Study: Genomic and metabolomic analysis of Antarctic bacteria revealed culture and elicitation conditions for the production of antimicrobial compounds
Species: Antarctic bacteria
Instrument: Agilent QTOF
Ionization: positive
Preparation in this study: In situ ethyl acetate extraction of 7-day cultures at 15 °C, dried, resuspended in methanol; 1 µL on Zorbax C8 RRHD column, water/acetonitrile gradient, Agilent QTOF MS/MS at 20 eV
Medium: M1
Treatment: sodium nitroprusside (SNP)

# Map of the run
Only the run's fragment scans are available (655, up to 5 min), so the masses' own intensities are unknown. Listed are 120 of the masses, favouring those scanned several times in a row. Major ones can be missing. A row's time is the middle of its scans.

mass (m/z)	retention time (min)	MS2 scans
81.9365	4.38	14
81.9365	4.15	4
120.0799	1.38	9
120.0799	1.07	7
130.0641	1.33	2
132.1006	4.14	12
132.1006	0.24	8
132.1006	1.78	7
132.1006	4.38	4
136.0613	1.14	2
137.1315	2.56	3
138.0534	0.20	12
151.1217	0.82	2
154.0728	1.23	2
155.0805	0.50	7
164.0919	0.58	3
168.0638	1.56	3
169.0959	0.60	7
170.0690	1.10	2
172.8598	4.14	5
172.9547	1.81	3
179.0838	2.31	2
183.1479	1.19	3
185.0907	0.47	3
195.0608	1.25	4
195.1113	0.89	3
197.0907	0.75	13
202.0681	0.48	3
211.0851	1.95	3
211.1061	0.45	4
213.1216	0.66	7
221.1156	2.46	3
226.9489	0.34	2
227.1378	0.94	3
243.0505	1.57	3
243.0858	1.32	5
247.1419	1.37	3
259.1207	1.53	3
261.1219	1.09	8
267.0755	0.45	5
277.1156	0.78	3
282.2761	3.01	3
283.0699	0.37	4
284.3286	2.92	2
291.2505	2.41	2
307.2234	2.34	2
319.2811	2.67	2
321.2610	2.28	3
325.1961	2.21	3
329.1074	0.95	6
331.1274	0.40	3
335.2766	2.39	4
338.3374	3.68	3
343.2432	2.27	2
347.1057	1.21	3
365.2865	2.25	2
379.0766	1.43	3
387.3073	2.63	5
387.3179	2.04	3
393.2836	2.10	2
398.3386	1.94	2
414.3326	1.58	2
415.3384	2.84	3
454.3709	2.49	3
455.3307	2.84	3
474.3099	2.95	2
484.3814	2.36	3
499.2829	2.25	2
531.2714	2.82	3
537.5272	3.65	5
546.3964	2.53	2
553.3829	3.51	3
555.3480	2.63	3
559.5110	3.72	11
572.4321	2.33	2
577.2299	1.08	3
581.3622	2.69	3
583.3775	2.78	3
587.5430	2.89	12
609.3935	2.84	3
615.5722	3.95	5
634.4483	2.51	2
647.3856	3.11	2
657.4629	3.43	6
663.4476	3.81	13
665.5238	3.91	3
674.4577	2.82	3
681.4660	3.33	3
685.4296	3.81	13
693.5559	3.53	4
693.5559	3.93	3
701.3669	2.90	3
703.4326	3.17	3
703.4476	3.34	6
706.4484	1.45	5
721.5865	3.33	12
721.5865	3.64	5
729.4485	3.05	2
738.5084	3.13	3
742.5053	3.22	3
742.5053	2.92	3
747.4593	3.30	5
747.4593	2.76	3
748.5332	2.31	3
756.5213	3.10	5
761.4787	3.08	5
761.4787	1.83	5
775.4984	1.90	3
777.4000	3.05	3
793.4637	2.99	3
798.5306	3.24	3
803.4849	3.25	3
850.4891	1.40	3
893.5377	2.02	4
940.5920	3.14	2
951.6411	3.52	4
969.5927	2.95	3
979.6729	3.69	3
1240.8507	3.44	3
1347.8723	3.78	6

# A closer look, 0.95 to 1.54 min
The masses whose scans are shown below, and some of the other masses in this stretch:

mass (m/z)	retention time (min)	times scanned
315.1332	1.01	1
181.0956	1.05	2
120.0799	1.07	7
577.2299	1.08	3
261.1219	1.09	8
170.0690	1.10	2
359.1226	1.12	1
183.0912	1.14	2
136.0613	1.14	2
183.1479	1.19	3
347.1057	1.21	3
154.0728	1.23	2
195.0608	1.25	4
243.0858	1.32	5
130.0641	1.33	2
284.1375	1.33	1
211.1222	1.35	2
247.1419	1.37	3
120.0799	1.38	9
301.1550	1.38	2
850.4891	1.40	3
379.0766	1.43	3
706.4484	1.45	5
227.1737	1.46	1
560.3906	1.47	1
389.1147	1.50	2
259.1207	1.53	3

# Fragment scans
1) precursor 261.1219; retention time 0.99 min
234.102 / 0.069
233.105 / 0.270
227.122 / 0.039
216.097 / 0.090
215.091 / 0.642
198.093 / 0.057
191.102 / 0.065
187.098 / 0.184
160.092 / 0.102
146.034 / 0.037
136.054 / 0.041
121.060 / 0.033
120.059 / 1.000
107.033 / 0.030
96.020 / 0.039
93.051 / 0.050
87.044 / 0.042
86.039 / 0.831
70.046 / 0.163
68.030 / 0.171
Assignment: Composition C14H17N2O3+; not identified further. This scan alone may not settle the call.

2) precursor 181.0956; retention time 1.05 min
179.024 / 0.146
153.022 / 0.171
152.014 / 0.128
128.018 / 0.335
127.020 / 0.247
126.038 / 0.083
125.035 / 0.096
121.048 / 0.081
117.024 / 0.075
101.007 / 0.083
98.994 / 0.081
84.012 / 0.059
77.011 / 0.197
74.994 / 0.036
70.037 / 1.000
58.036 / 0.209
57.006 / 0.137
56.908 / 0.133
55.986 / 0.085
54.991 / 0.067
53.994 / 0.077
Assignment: Composition C9H13N2O2+; not identified further. This scan alone may not settle the call. Some main peaks are unassigned, so the spectrum may be mixed.

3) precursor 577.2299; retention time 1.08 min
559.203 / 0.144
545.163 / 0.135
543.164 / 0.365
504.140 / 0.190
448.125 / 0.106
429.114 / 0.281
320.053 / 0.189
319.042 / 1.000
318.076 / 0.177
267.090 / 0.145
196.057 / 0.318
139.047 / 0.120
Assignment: Level 4: C32H33FN2O7 | [M+H]+.
Assigned peaks:
  504.140 C28H23FNO7+ loss of C4H11N

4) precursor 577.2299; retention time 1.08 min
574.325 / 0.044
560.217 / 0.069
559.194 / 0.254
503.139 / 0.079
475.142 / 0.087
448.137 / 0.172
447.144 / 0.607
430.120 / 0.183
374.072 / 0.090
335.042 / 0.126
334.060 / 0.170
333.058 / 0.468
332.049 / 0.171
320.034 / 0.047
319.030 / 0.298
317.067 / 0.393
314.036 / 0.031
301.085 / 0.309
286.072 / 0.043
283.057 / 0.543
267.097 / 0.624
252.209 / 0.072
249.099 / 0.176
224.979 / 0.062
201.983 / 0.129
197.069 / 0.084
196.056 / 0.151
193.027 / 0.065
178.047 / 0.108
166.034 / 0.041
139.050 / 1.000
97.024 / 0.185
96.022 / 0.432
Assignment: Best formula C33H34F2N2O3S as [M+H]+; not identified further.
Assigned peaks:
  96.022 C5H3FN+
  166.034 C5H9FNO2S+
  178.047 C10H6F2N+
  197.069 C12H9N2O+
  252.209 C16H27FN+
  333.058 C20H13O3S+
  430.120 C26H18F2NO3+ loss of C7H17NS
  448.137 C26H23FNO3S+ loss of C7H12FN

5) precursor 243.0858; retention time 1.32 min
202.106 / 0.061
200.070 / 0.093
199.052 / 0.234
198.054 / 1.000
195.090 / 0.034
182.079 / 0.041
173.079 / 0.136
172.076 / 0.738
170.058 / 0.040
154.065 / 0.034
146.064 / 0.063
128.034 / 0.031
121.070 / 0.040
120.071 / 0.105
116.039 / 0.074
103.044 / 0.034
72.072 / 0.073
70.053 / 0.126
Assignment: Ion formula probably C12H11N4O2+. This scan alone may not settle the call.

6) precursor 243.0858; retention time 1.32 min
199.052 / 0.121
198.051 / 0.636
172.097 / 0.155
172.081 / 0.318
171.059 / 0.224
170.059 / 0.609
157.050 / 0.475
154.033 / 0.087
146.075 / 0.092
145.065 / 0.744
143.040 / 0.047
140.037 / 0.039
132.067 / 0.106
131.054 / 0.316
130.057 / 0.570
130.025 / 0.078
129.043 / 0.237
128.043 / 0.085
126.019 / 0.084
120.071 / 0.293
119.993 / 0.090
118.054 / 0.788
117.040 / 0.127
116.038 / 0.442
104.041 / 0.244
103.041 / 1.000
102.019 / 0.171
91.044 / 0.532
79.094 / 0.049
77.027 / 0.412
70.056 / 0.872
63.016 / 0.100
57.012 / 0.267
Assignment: Tentatively lumichrome, Cc1cc2nc3[nH]c(=O)[nH]c(=O)c3nc2cc1C (C12H10N4O2, [M+H]+). This scan alone may not settle the call.
Structure candidates for C12H10N4O2 [M+H]+, most likely first:
  lumichrome, Cc1cc2nc3[nH]c(=O)[nH]c(=O)c3nc2cc1C (54%)
  not listed (46%)
Assigned peaks:
  129.043 C8H5N2+ loss of C4H6N2O2
  145.065 C10H9O+ loss of C2H2N4O
  157.050 C8H5N4+ loss of C4H6O2
  170.059 C11H8NO+ loss of CH3N3O

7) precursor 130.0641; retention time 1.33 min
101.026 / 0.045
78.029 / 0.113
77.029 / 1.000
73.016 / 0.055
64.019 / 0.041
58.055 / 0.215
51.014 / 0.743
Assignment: Composition C9H8N+; not identified further. This scan alone may not settle the call. Some main peaks are unassigned, so the spectrum may be mixed.

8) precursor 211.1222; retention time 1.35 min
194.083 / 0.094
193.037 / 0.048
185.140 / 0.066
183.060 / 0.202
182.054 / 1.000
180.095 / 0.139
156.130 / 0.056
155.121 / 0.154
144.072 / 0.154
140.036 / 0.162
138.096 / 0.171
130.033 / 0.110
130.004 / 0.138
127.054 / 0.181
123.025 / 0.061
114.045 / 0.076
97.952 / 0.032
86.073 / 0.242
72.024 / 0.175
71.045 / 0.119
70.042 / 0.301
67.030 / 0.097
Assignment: Composition C14H15N2+; not identified further. This scan alone may not settle the call.

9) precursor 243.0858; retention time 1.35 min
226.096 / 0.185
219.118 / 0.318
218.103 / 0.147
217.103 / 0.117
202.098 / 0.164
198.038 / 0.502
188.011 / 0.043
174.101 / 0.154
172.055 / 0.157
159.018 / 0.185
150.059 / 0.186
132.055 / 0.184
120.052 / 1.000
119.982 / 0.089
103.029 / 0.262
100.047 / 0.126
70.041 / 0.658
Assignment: Ion formula probably C12H11N4O2+. This scan alone may not settle the call.

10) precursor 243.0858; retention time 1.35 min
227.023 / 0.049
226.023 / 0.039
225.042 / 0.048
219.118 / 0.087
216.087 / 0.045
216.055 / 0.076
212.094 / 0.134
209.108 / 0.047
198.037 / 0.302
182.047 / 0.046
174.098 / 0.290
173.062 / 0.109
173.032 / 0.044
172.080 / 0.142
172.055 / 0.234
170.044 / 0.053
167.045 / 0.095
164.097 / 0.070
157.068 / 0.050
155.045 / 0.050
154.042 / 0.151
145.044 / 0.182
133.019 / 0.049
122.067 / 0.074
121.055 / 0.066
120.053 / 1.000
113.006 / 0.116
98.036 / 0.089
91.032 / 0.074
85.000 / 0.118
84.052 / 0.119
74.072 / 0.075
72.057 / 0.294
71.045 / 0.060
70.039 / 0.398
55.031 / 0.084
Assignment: Composition C12H11N4O2+; not identified further. This scan alone may not settle the call. Some main peaks are unassigned, so the spectrum may be mixed.

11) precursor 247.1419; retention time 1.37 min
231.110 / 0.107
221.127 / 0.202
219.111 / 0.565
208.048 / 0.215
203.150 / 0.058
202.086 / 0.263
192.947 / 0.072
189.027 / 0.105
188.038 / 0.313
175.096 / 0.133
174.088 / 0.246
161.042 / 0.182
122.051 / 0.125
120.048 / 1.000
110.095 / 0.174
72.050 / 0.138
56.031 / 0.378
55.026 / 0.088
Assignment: Ion formula probably C14H19N2O2+. This scan alone may not settle the call.

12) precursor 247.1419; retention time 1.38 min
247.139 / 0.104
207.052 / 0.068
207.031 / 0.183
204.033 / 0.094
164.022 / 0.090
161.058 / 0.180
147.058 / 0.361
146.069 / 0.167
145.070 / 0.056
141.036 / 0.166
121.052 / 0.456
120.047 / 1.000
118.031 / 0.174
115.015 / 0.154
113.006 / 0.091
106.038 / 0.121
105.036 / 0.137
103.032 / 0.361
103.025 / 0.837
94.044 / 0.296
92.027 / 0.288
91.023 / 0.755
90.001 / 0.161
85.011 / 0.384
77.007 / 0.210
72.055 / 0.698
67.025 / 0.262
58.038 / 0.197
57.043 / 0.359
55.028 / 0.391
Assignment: Ion formula probably C14H19N2O2+. This scan alone may not settle the call. Some main peaks are unassigned, so the spectrum may be mixed.

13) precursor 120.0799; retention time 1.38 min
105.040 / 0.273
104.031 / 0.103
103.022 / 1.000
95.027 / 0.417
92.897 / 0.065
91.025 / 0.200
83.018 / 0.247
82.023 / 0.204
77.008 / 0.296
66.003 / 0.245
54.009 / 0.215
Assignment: Ion formula probably C8H10N+. This scan alone may not settle the call.

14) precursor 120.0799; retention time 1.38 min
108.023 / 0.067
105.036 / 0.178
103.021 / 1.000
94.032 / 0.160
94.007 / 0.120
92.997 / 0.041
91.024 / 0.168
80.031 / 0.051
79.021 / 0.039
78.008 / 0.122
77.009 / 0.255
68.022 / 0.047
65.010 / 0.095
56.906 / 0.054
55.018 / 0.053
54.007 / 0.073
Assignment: Ion formula probably C8H10N+. This scan alone may not settle the call. Some main peaks are unassigned, so the spectrum may be mixed.

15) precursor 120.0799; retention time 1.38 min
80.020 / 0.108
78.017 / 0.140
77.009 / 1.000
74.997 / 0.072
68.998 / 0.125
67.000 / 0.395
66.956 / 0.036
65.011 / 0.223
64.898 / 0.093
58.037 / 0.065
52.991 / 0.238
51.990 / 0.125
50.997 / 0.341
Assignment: Ion formula probably C8H10N+. This scan alone may not settle the call. Some main peaks are unassigned, so the spectrum may be mixed.

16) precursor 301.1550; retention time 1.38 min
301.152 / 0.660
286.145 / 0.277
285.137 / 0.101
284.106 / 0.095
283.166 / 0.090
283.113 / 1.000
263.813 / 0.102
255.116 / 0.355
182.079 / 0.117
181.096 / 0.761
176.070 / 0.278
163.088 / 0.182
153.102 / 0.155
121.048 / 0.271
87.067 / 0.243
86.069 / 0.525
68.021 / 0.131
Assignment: Ion formula probably C17H21N2O3+. This scan alone may not settle the call.

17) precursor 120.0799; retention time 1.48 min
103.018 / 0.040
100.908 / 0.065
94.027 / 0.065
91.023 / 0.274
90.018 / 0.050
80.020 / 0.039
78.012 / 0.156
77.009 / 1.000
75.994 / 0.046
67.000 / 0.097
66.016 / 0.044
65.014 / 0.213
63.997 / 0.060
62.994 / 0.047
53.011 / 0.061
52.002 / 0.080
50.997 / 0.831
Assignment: Ion formula probably C8H10N+. This scan alone may not settle the call. Some main peaks are unassigned, so the spectrum may be mixed.

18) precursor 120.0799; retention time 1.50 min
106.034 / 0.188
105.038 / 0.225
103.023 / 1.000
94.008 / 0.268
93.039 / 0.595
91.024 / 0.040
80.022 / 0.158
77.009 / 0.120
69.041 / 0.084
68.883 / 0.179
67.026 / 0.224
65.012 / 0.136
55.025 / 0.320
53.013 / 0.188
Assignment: Ion formula probably C8H10N+. This scan alone may not settle the call.

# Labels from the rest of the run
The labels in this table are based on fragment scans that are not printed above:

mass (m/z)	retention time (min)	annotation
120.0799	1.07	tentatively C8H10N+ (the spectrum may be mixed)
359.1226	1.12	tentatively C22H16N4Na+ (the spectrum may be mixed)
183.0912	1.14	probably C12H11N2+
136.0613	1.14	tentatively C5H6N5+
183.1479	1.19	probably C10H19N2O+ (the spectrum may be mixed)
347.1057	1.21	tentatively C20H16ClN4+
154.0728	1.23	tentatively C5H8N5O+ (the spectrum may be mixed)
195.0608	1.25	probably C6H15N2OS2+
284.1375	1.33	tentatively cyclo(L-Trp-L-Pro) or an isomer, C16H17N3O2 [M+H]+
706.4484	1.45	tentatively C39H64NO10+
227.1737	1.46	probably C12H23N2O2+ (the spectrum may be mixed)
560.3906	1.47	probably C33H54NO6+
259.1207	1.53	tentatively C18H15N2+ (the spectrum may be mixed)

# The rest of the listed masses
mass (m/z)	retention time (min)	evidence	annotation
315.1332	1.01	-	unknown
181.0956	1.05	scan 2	probably C9H13N2O2+ (the spectrum may be mixed)
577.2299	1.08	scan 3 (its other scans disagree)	probably C32H33FN2O7 [M+H]+
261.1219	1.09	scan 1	probably C14H17N2O3+
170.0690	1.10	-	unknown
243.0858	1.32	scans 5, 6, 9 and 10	tentatively lumichrome, C12H10N4O2 [M+H]+
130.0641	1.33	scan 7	probably C9H8N+ (the spectrum may be mixed)
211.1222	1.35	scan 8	probably C14H15N2+
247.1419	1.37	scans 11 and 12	tentatively C14H19N2O2+
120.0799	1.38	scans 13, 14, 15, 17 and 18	tentatively C8H10N+
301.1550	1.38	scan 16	tentatively C17H21N2O3+
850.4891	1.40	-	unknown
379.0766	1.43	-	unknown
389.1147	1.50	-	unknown